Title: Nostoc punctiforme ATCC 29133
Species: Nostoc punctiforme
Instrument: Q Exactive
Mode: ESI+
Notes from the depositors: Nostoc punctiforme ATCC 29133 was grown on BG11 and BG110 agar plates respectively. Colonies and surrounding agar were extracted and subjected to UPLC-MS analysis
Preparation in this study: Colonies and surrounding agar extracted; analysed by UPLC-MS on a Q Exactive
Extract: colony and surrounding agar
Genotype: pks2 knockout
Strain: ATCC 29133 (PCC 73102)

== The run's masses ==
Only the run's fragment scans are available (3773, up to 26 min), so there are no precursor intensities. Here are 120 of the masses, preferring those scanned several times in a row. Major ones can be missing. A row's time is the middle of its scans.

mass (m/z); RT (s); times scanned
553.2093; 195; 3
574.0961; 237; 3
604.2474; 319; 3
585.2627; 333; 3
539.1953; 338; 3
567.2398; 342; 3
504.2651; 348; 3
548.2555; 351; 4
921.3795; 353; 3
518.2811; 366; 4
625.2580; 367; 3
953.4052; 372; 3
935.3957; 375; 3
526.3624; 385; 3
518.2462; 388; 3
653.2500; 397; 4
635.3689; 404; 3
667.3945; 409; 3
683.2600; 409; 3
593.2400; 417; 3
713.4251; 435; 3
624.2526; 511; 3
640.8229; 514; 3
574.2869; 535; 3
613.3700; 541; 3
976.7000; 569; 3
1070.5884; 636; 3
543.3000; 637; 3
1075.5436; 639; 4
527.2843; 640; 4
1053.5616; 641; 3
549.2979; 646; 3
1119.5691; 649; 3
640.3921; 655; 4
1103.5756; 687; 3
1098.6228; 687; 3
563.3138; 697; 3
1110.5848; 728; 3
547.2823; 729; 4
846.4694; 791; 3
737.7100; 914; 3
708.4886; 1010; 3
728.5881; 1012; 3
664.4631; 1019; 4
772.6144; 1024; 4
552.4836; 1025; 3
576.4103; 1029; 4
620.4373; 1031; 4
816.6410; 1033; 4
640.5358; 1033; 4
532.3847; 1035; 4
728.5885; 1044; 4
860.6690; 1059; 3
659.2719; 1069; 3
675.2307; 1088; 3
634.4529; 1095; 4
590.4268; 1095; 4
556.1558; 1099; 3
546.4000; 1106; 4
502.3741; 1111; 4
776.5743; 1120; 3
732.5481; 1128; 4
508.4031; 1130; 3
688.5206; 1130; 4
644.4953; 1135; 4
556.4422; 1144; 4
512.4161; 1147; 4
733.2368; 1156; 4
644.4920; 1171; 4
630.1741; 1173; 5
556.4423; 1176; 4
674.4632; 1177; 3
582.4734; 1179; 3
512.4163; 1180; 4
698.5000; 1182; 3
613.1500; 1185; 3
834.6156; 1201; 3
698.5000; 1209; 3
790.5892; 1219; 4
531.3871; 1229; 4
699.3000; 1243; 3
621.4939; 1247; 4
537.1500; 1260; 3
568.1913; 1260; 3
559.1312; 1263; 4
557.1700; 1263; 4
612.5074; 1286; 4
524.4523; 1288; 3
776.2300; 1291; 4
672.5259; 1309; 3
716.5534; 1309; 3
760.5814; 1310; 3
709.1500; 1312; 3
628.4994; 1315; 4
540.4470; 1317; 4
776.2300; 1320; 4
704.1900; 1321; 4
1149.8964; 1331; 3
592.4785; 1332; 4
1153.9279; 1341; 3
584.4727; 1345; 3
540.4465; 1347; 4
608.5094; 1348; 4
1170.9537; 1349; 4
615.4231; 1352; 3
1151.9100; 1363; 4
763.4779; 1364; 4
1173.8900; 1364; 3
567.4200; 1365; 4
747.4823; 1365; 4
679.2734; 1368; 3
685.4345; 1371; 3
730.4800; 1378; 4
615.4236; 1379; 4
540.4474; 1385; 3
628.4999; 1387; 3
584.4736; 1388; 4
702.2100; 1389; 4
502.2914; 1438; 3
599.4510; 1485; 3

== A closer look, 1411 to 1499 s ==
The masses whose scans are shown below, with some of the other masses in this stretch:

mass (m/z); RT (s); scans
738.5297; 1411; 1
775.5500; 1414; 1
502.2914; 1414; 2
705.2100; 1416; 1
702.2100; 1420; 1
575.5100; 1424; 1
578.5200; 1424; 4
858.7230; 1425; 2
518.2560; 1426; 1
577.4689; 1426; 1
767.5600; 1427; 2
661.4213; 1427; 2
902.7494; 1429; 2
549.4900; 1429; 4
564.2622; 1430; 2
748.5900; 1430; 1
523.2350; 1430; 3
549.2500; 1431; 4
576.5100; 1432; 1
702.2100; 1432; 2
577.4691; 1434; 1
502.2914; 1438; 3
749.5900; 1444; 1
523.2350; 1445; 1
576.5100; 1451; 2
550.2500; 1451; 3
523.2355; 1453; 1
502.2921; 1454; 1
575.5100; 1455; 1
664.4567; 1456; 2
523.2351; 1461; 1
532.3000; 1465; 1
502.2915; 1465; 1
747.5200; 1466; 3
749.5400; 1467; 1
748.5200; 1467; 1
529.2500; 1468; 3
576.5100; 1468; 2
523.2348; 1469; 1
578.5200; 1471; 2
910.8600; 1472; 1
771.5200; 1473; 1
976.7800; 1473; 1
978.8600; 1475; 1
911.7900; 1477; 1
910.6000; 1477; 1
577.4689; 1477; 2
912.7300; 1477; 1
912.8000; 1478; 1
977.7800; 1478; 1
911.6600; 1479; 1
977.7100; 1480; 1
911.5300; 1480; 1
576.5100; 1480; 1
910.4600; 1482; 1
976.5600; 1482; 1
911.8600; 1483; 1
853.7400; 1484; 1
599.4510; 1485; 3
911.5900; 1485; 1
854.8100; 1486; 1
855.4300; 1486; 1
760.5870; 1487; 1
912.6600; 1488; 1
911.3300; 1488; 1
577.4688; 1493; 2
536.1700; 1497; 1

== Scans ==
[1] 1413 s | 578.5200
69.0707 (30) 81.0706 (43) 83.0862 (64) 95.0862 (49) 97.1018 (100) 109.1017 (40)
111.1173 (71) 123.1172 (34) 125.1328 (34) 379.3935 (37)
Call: Tentative composition C37H69O4+. The selected precursor is its M+1 isotope peak. Estimated probability 0.64.

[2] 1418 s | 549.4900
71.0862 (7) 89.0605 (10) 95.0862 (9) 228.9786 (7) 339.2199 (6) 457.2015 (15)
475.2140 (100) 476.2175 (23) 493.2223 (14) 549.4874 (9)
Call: Tentative composition C35H65O4+. A better scan would help confirm this. Much of the strong signal is not assigned to this ion.

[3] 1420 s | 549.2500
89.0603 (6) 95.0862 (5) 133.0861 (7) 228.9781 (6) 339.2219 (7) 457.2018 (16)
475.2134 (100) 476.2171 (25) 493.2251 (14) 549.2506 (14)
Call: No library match. No confident formula. Low-mass fragments fit 95.0862 C7H11+, 89.0603 C4H9O2+.

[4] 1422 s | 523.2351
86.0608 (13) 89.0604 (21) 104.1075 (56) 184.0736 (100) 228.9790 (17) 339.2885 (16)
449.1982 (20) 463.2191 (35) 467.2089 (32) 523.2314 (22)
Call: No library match. No confident formula. Low-mass fragments fit 104.1075 C5H14NO+, 89.0604 C4H9O2+, 86.0608 C4H8NO+. Possible markers: 104.1075 (choline), 89.0604 (polyethylene glycol unit).

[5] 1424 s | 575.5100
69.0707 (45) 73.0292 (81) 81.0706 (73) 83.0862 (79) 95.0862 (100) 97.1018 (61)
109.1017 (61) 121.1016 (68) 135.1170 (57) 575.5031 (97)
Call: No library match. No confident formula. Low-mass fragments fit 135.1170 C10H15+, 121.1016 C9H13+, 109.1017 C8H13+, 97.1018 C7H13+, 95.0862 C7H11+, 83.0862 C6H11+, 81.0706 C6H9+, 73.0292 C3H5O2+, 69.0707 C5H9+.

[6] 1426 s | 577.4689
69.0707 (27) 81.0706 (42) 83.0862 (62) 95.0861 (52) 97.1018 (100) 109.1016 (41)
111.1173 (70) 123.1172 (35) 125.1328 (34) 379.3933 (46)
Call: Likely CC(O)CCCCCCCCCCCCCCCCCCCCCC(O)CCOC1OC(CO)C(O)C(O)C1O or a close isomer (C32H64O8, [M+H]+). Estimated probability 0.88. Likely class: Fatty Acyls.
Assigned peaks:
m/z 69.0707 C5H9+
m/z 81.0706 C6H9+
m/z 83.0862 C6H11+
m/z 95.0861 C7H11+
m/z 97.1018 C7H13+
m/z 109.1016 C8H13+
m/z 111.1173 C8H15+
m/z 123.1172 C9H15+
m/z 125.1328 C9H17+
m/z 379.3933 C26H51O+ (loss of C6H14O7)
Possible structures for C32H64O8 [M+H]+ (probability):
CC(O)CCCCCCCCCCCCCCCCCCCCCC(O)CCOC1OC(CO)C(O)C(O)C1O 0.39
something else 0.61

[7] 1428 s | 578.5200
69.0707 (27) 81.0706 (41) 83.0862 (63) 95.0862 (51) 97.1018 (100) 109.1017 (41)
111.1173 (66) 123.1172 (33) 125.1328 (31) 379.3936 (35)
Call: Tentative composition C37H69O4+. The selected precursor is its M+1 isotope peak. Estimated probability 0.54.

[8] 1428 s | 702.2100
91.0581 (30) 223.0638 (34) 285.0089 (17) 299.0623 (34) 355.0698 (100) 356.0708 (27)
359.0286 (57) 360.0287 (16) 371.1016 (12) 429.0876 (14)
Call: Likely siloxane background ion. Estimated probability 0.95.

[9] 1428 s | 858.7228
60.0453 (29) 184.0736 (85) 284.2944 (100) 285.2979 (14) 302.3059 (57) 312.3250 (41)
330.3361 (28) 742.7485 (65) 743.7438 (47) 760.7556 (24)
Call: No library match. No confident formula. Low-mass fragments fit 60.0453 C2H6NO+.

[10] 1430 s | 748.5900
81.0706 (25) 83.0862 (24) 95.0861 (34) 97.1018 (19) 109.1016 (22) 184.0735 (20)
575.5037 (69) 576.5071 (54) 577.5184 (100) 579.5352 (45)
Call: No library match. No confident formula. Low-mass fragments fit 109.1016 C8H13+, 97.1018 C7H13+, 95.0861 C7H11+, 83.0862 C6H11+, 81.0706 C6H9+.

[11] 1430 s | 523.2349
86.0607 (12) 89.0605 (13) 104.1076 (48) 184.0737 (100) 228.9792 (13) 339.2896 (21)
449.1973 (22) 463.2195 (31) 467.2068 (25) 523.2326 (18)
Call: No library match. No confident formula. Low-mass fragments fit 104.1076 C5H14NO+, 89.0605 C4H9O2+, 86.0607 C4H8NO+. Possible markers: 104.1076 (choline).

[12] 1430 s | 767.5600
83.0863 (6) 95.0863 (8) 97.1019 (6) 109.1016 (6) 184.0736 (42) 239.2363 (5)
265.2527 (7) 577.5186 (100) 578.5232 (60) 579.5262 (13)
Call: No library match. No confident formula. Low-mass fragments fit 109.1016 C8H13+, 97.1019 C7H13+, 95.0863 C7H11+, 83.0863 C6H11+.

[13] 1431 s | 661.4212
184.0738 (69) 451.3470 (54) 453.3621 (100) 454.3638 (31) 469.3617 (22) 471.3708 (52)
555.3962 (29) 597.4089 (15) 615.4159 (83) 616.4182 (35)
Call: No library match. Candidate ion formulas, none certain: C40H57N2O6+ 0.20. Mass differences fit CH2O2 to 615.4159, CH2O2 + H2O to 597.4089.

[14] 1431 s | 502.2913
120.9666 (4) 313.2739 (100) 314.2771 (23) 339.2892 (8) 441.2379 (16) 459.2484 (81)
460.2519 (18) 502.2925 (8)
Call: Likely the lipid LPE 18:1 (C23H46NO7P, [M+Na]+). Estimated probability 0.78.
Assigned peaks:
m/z 313.2739 C19H37O3+ (loss of C4H9NNaO4P)
m/z 441.2379 C21H39NaO6P+ (loss of C2H7NO)
m/z 459.2484 C21H41NaO7P+ (loss of C2H5N)
m/z 502.2925 C23H46NNaO7P+ (precursor)

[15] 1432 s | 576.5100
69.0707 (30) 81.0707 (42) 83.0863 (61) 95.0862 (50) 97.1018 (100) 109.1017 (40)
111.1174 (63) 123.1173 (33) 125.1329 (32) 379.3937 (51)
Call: Tentative composition C37H67O4+.

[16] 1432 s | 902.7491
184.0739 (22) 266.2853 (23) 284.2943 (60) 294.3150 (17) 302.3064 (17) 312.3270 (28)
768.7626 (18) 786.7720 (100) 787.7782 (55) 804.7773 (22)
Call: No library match. No confident formula. Mass differences fit H3PO4 to 804.7773.

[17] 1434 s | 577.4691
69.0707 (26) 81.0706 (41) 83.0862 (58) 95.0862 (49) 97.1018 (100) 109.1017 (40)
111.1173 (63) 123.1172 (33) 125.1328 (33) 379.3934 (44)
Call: Likely CC(O)CCCCCCCCCCCCCCCCCCCCCC(O)CCOC1OC(CO)C(O)C(O)C1O or a close isomer (C32H64O8, [M+H]+). Estimated probability 0.88.
Assigned peaks:
m/z 69.0707 C5H9+
m/z 81.0706 C6H9+
m/z 83.0862 C6H11+
m/z 95.0862 C7H11+
m/z 97.1018 C7H13+
m/z 109.1017 C8H13+
m/z 111.1173 C8H15+
m/z 123.1172 C9H15+
m/z 125.1328 C9H17+
m/z 379.3934 C26H51O+ (loss of C6H14O7)
Possible structures for C32H64O8 [M+H]+ (probability):
CC(O)CCCCCCCCCCCCCCCCCCCCCC(O)CCOC1OC(CO)C(O)C(O)C1O 0.39
something else 0.61

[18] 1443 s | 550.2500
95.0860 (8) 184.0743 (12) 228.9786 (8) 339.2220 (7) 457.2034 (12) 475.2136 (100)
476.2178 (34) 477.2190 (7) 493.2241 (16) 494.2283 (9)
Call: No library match. No confident formula. Low-mass fragments fit 95.0860 C7H11+.

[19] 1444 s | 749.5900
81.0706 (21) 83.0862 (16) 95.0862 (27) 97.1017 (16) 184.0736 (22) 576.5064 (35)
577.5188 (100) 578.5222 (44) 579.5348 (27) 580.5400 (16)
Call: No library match. No confident formula. Low-mass fragments fit 97.1017 C7H13+, 95.0862 C7H11+, 83.0862 C6H11+, 81.0706 C6H9+.

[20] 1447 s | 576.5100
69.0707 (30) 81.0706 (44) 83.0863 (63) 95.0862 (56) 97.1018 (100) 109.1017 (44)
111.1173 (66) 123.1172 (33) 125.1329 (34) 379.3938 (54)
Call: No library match. Candidate ion formulas, none certain: C35H66N3O3+ 0.33; C40H66NO+ 0.12. Low-mass fragments fit 125.1329 C9H17+, 123.1172 C9H15+, 111.1173 C8H15+, 109.1017 C8H13+, 97.1018 C7H13+, 95.0862 C7H11+, 83.0863 C6H11+, 81.0706 C6H9+, 69.0707 C5H9+.

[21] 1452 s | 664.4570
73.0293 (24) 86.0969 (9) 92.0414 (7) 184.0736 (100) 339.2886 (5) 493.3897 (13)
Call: C34H67NO9P+; most likely C34H66NO9P as [M+H]+. No structure assigned. Estimated probability 0.94.
Assigned peaks:
m/z 73.0293 C3H5O2+
m/z 86.0969 C5H12N+
m/z 184.0736 C5H15NO4P+
m/z 493.3897 C30H53O5+

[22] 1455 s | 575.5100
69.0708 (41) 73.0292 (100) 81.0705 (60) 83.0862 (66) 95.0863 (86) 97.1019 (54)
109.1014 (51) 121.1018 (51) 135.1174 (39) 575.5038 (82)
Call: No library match. No confident formula. Low-mass fragments fit 135.1174 C10H15+, 121.1018 C9H13+, 109.1014 C8H13+, 97.1019 C7H13+, 95.0863 C7H11+, 83.0862 C6H11+, 81.0705 C6H9+, 73.0292 C3H5O2+, 69.0708 C5H9+.

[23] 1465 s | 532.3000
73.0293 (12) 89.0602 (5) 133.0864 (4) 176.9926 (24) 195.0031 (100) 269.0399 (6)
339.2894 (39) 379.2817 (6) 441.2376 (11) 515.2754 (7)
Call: Likely CCCCCCCCC=CCCCCCCCC(=O)OCC(O)COP(=O)(O)OCC(N)CO or a close isomer (C24H48NO8P, [M+Na]+). Estimated probability 0.70.
Assigned peaks:
m/z 73.0293 C3H5O2+
m/z 89.0602 C4H9O2+
m/z 133.0864 C6H13O3+
m/z 176.9926 C3H7NaO5P+
m/z 195.0031 C3H9NaO6P+
m/z 379.2817 C21H40NaO4+ (loss of C3H8NO4P)
m/z 441.2376 C21H39NaO6P+ (loss of C3H9NO2)
m/z 515.2754 C24H45NaO8P+ (loss of NH3)

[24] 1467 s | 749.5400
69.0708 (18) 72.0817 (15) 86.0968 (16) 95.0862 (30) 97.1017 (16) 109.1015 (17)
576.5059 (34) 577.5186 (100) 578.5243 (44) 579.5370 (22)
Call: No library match. No confident formula. Low-mass fragments fit 109.1015 C8H13+, 97.1017 C7H13+, 95.0862 C7H11+, 86.0968 C5H12N+, 72.0817 C4H10N+, 69.0708 C5H9+.

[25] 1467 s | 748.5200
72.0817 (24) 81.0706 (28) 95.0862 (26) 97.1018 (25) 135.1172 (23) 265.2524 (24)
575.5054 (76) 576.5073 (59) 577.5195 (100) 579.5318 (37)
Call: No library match. No confident formula. Low-mass fragments fit 135.1172 C10H15+, 97.1018 C7H13+, 95.0862 C7H11+, 81.0706 C6H9+, 72.0817 C4H10N+.

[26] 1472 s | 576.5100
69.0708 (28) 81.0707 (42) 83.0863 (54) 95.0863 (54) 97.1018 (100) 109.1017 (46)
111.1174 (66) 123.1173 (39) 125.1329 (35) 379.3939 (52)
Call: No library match. Candidate ion formulas, none certain: C35H66N3O3+ 0.33; C40H66NO+ 0.10. Low-mass fragments fit 125.1329 C9H17+, 123.1173 C9H15+, 111.1174 C8H15+, 109.1017 C8H13+, 97.1018 C7H13+, 95.0863 C7H11+, 83.0863 C6H11+, 81.0707 C6H9+, 69.0708 C5H9+.

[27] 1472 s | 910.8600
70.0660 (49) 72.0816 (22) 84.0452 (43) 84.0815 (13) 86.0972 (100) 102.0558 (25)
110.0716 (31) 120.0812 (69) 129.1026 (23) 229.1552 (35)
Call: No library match. No confident formula. Low-mass fragments fit 120.0812 C8H10N+, 102.0558 C4H8NO2+, 86.0972 C5H12N+, 84.0815 C5H10N+, 84.0452 C4H6NO+, 72.0816 C4H10N+, 70.0660 C4H8N+. Possible markers: 120.0812 (phenylalanine immonium), 86.0972 (leucine or isoleucine immonium), 84.0452 (glutamate or glutamine fragment).

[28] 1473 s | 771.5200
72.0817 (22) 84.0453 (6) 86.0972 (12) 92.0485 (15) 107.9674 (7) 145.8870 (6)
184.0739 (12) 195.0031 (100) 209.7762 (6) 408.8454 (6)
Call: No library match. No confident formula. Low-mass fragments fit 86.0972 C5H12N+, 84.0453 C4H6NO+, 72.0817 C4H10N+.

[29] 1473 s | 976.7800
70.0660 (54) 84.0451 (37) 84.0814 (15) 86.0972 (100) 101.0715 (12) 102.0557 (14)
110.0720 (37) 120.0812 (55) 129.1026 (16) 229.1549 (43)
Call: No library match. No confident formula. Low-mass fragments fit 120.0812 C8H10N+, 102.0557 C4H8NO2+, 101.0715 C4H9N2O+, 86.0972 C5H12N+, 84.0814 C5H10N+, 84.0451 C4H6NO+, 70.0660 C4H8N+. Possible markers: 120.0812 (phenylalanine immonium), 86.0972 (leucine or isoleucine immonium), 84.0451 (glutamate or glutamine fragment).

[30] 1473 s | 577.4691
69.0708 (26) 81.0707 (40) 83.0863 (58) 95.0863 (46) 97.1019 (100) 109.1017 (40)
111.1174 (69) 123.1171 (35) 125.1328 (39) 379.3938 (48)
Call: Likely CC(O)CCCCCCCCCCCCCCCCCCCCCC(O)CCOC1OC(CO)C(O)C(O)C1O or a close isomer (C32H64O8, [M+H]+). Estimated probability 0.88.
Assigned peaks:
m/z 69.0708 C5H9+
m/z 81.0707 C6H9+
m/z 83.0863 C6H11+
m/z 95.0863 C7H11+
m/z 97.1019 C7H13+
m/z 109.1017 C8H13+
m/z 111.1174 C8H15+
m/z 123.1171 C9H15+
m/z 125.1328 C9H17+
m/z 379.3938 C26H51O+ (loss of C6H14O7)
Possible structures for C32H64O8 [M+H]+ (probability):
CC(O)CCCCCCCCCCCCCCCCCCCCCC(O)CCOC1OC(CO)C(O)C(O)C1O 0.39
something else 0.61

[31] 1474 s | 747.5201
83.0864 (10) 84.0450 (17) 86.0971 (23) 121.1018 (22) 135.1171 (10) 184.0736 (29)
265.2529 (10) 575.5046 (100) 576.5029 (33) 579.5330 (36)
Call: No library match. No confident formula. Low-mass fragments fit 135.1171 C10H15+, 121.1018 C9H13+, 86.0971 C5H12N+, 84.0450 C4H6NO+, 83.0864 C6H11+. Possible markers: 84.0450 (glutamate or glutamine fragment).

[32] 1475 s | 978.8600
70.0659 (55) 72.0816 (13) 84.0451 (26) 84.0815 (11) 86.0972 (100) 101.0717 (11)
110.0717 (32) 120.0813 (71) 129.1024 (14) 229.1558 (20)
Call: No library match. No confident formula. Low-mass fragments fit 120.0813 C8H10N+, 101.0717 C4H9N2O+, 86.0972 C5H12N+, 84.0815 C5H10N+, 84.0451 C4H6NO+, 72.0816 C4H10N+, 70.0659 C4H8N+. Possible markers: 120.0813 (phenylalanine immonium), 86.0972 (leucine or isoleucine immonium), 84.0451 (glutamate or glutamine fragment).

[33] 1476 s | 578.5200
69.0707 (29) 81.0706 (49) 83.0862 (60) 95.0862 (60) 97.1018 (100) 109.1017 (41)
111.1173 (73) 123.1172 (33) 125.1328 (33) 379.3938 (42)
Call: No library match. No confident formula. Low-mass fragments fit 125.1328 C9H17+, 123.1172 C9H15+, 111.1173 C8H15+, 109.1017 C8H13+, 97.1018 C7H13+, 95.0862 C7H11+, 83.0862 C6H11+, 81.0706 C6H9+, 69.0707 C5H9+.

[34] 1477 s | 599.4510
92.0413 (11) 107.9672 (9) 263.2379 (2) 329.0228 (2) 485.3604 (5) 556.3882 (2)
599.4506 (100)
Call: The ion is C32H64NaO8+. This ion alone may not settle the call.

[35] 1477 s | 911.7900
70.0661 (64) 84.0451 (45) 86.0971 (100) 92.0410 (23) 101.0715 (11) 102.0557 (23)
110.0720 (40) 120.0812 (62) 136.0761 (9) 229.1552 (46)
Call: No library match. No confident formula. Low-mass fragments fit 120.0812 C8H10N+, 102.0557 C4H8NO2+, 101.0715 C4H9N2O+, 86.0971 C5H12N+, 84.0451 C4H6NO+, 70.0661 C4H8N+. Possible markers: 120.0812 (phenylalanine immonium), 86.0971 (leucine or isoleucine immonium), 84.0451 (glutamate or glutamine fragment).

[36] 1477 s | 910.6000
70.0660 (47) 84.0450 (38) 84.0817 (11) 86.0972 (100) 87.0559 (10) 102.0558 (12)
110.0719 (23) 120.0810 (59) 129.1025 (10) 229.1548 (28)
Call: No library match. No confident formula. Low-mass fragments fit 120.0810 C8H10N+, 102.0558 C4H8NO2+, 87.0559 C3H7N2O+, 86.0972 C5H12N+, 84.0817 C5H10N+, 84.0450 C4H6NO+, 70.0660 C4H8N+. Possible markers: 120.0810 (phenylalanine immonium), 84.0450 (glutamate or glutamine fragment), 70.0660 (proline immonium).

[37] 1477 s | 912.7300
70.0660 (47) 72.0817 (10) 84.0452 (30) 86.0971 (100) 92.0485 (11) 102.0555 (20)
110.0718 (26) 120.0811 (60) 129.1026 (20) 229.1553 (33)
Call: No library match. No confident formula. Low-mass fragments fit 120.0811 C8H10N+, 102.0555 C4H8NO2+, 86.0971 C5H12N+, 84.0452 C4H6NO+, 72.0817 C4H10N+, 70.0660 C4H8N+. Possible markers: 120.0811 (phenylalanine immonium), 86.0971 (leucine or isoleucine immonium), 84.0452 (glutamate or glutamine fragment).

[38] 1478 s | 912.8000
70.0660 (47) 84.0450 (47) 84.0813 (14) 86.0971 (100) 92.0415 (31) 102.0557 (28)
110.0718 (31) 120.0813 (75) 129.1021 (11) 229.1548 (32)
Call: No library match. No confident formula. Low-mass fragments fit 120.0813 C8H10N+, 102.0557 C4H8NO2+, 86.0971 C5H12N+, 84.0813 C5H10N+, 84.0450 C4H6NO+, 70.0660 C4H8N+. Possible markers: 120.0813 (phenylalanine immonium), 86.0971 (leucine or isoleucine immonium), 84.0450 (glutamate or glutamine fragment).

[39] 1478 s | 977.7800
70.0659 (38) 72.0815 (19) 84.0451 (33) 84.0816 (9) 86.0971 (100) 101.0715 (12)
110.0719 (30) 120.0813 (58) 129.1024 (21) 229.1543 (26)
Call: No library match. No confident formula. Low-mass fragments fit 120.0813 C8H10N+, 101.0715 C4H9N2O+, 86.0971 C5H12N+, 84.0816 C5H10N+, 84.0451 C4H6NO+, 72.0815 C4H10N+, 70.0659 C4H8N+. Possible markers: 120.0813 (phenylalanine immonium), 86.0971 (leucine or isoleucine immonium), 84.0451 (glutamate or glutamine fragment).

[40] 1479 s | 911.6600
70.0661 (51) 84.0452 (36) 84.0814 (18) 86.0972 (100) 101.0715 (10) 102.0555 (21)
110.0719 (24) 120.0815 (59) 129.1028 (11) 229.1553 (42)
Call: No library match. No confident formula. Low-mass fragments fit 120.0815 C8H10N+, 102.0555 C4H8NO2+, 101.0715 C4H9N2O+, 86.0972 C5H12N+, 84.0814 C5H10N+, 84.0452 C4H6NO+, 70.0661 C4H8N+. Possible markers: 120.0815 (phenylalanine immonium), 86.0972 (leucine or isoleucine immonium), 84.0814 (lysine or pipecolate immonium).

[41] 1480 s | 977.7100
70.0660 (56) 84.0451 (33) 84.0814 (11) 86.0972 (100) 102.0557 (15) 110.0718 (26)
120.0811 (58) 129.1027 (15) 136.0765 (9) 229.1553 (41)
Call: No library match. No confident formula. Low-mass fragments fit 120.0811 C8H10N+, 102.0557 C4H8NO2+, 86.0972 C5H12N+, 84.0814 C5H10N+, 84.0451 C4H6NO+, 70.0660 C4H8N+. Possible markers: 120.0811 (phenylalanine immonium), 86.0972 (leucine or isoleucine immonium), 84.0451 (glutamate or glutamine fragment).

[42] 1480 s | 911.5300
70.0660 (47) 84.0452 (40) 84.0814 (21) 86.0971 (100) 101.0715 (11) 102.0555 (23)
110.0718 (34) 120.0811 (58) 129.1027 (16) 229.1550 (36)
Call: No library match. No confident formula. Low-mass fragments fit 120.0811 C8H10N+, 102.0555 C4H8NO2+, 101.0715 C4H9N2O+, 86.0971 C5H12N+, 84.0814 C5H10N+, 84.0452 C4H6NO+, 70.0660 C4H8N+. Possible markers: 120.0811 (phenylalanine immonium), 86.0971 (leucine or isoleucine immonium), 84.0814 (lysine or pipecolate immonium).

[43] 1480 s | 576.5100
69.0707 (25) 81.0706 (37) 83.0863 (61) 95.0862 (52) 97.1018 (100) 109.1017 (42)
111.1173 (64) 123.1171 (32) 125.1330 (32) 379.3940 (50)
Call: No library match. Candidate ion formulas, none certain: C35H66N3O3+ 0.31; C40H66NO+ 0.11. Low-mass fragments fit 125.1330 C9H17+, 123.1171 C9H15+, 111.1173 C8H15+, 109.1017 C8H13+, 97.1018 C7H13+, 95.0862 C7H11+, 83.0863 C6H11+, 81.0706 C6H9+, 69.0707 C5H9+.

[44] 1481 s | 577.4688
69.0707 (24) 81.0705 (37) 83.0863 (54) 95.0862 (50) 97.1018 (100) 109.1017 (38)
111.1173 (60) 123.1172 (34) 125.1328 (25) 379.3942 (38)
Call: Likely CC(O)CCCCCCCCCCCCCCCCCCCCCC(O)CCOC1OC(CO)C(O)C(O)C1O or a close isomer (C32H64O8, [M+H]+). Estimated probability 0.88.
Assigned peaks:
m/z 69.0707 C5H9+
m/z 81.0705 C6H9+
m/z 83.0863 C6H11+
m/z 95.0862 C7H11+
m/z 97.1018 C7H13+
m/z 109.1017 C8H13+
m/z 111.1173 C8H15+
m/z 123.1172 C9H15+
m/z 125.1328 C9H17+
m/z 379.3942 C26H51O+ (loss of C6H14O7)
Possible structures for C32H64O8 [M+H]+ (probability):
CC(O)CCCCCCCCCCCCCCCCCCCCCC(O)CCOC1OC(CO)C(O)C(O)C1O 0.39
something else 0.61

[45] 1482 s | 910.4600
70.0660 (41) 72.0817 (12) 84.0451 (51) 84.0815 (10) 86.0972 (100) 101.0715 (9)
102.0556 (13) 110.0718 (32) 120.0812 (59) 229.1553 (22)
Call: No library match. No confident formula. Low-mass fragments fit 120.0812 C8H10N+, 102.0556 C4H8NO2+, 101.0715 C4H9N2O+, 86.0972 C5H12N+, 84.0815 C5H10N+, 84.0451 C4H6NO+, 72.0817 C4H10N+, 70.0660 C4H8N+. Possible markers: 120.0812 (phenylalanine immonium), 86.0972 (leucine or isoleucine immonium), 84.0451 (glutamate or glutamine fragment).

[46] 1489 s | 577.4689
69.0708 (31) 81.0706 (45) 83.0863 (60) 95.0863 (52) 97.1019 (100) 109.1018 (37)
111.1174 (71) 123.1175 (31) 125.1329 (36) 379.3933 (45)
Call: Likely CC(O)CCCCCCCCCCCCCCCCCCCCCC(O)CCOC1OC(CO)C(O)C(O)C1O or a close isomer (C32H64O8, [M+H]+). Estimated probability 0.88.
Assigned peaks:
m/z 69.0708 C5H9+
m/z 81.0706 C6H9+
m/z 83.0863 C6H11+
m/z 95.0863 C7H11+
m/z 97.1019 C7H13+
m/z 109.1018 C8H13+
m/z 111.1174 C8H15+
m/z 123.1175 C9H15+
m/z 125.1329 C9H17+
m/z 379.3933 C26H51O+ (loss of C6H14O7)
Possible structures for C32H64O8 [M+H]+ (probability):
CC(O)CCCCCCCCCCCCCCCCCCCCCC(O)CCOC1OC(CO)C(O)C(O)C1O 0.39
something else 0.61

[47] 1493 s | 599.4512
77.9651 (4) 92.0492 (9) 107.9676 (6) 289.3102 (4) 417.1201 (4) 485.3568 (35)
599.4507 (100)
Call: The ion is C32H64NaO8+. This ion alone may not settle the call.

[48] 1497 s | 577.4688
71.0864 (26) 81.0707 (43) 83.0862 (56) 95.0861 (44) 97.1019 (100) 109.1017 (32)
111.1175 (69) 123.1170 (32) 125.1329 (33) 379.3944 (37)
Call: Likely CC(O)CCCCCCCCCCCCCCCCCCCCCC(O)CCOC1OC(CO)C(O)C(O)C1O or a close isomer (C32H64O8, [M+H]+). Estimated probability 0.87. Likely class: Fatty Acyls.
Assigned peaks:
m/z 71.0864 C5H11+
m/z 81.0707 C6H9+
m/z 83.0862 C6H11+
m/z 95.0861 C7H11+
m/z 97.1019 C7H13+
m/z 109.1017 C8H13+
m/z 111.1175 C8H15+
m/z 123.1170 C9H15+
m/z 125.1329 C9H17+
m/z 379.3944 C26H51O+ (loss of C6H14O7)
Possible structures for C32H64O8 [M+H]+ (probability):
CC(O)CCCCCCCCCCCCCCCCCCCCCC(O)CCOC1OC(CO)C(O)C(O)C1O 0.39
something else 0.61

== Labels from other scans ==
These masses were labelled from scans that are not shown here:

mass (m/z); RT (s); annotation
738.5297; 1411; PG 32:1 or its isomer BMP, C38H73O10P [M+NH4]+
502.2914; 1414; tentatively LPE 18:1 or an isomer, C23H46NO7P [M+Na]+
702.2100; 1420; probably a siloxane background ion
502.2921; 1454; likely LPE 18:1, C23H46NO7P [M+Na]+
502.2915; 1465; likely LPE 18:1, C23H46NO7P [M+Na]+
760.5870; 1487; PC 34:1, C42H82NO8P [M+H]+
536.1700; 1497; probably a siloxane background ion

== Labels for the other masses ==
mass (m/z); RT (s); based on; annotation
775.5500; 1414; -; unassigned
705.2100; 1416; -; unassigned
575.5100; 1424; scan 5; unassigned
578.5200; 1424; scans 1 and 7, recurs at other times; perhaps an isotope peak of C37H69O4+ (perhaps background, or a peak's tail)
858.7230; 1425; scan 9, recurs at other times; unassigned (perhaps background, or a peak's tail)
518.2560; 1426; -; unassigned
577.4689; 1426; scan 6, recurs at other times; likely CC(O)CCCCCCCCCCCCCCCCCCCCCC(O)CCOC1OC(CO)C(O)C(O)C1O or an isomer, C32H64O8 [M+H]+ (perhaps background, or a peak's tail)
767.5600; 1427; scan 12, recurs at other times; unassigned (perhaps background, or a peak's tail)
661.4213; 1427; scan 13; unassigned
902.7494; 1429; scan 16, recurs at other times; unassigned (perhaps background, or a peak's tail)
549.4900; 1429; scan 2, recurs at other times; tentatively C35H65O4+ (the spectrum may be mixed) (perhaps background, or a peak's tail)
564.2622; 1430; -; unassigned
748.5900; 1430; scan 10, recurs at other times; unassigned (perhaps background, or a peak's tail)
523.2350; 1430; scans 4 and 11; unassigned
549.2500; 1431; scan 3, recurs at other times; unassigned (perhaps background, or a peak's tail)
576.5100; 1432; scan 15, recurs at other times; perhaps an isotope peak of C37H67O4+ (perhaps background, or a peak's tail)
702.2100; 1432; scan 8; probably a siloxane background ion
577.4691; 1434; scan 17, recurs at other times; likely CC(O)CCCCCCCCCCCCCCCCCCCCCC(O)CCOC1OC(CO)C(O)C(O)C1O or an isomer, C32H64O8 [M+H]+ (perhaps background, or a peak's tail)
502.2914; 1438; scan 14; likely LPE 18:1, C23H46NO7P [M+Na]+
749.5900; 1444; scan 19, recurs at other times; unassigned (perhaps background, or a peak's tail)
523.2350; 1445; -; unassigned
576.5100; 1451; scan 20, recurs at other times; unassigned (perhaps background, or a peak's tail)
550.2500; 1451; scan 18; unassigned
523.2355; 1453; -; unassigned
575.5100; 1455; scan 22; unassigned
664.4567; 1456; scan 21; probably C34H66NO9P [M+H]+
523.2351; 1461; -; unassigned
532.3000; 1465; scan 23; likely CCCCCCCCC=CCCCCCCCC(=O)OCC(O)COP(=O)(O)OCC(N)CO or an isomer, C24H48NO8P [M+Na]+
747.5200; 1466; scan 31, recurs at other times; unassigned (perhaps background, or a peak's tail)
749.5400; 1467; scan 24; unassigned
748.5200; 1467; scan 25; unassigned
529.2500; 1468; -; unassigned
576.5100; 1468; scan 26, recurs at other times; unassigned (perhaps background, or a peak's tail)
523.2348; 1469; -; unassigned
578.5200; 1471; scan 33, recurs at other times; unassigned (perhaps background, or a peak's tail)
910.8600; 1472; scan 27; unassigned
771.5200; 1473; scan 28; unassigned
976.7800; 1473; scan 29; unassigned
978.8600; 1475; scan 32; unassigned
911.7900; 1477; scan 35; unassigned
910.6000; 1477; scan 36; unassigned
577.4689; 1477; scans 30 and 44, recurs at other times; likely CC(O)CCCCCCCCCCCCCCCCCCCCCC(O)CCOC1OC(CO)C(O)C(O)C1O or an isomer, C32H64O8 [M+H]+ (perhaps background, or a peak's tail)
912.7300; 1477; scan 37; unassigned
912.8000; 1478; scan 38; unassigned
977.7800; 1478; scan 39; unassigned
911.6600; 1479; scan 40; unassigned
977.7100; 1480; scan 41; unassigned
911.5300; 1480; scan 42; unassigned
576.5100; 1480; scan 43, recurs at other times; unassigned (perhaps background, or a peak's tail)
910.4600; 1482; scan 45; unassigned
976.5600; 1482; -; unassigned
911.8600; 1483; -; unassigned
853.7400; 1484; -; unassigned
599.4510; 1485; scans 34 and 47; probably C32H64NaO8+
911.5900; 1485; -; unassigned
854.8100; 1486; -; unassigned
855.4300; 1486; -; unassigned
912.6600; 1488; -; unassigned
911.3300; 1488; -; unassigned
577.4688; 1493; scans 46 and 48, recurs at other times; likely CC(O)CCCCCCCCCCCCCCCCCCCCCC(O)CCOC1OC(CO)C(O)C(O)C1O or an isomer, C32H64O8 [M+H]+ (perhaps background, or a peak's tail)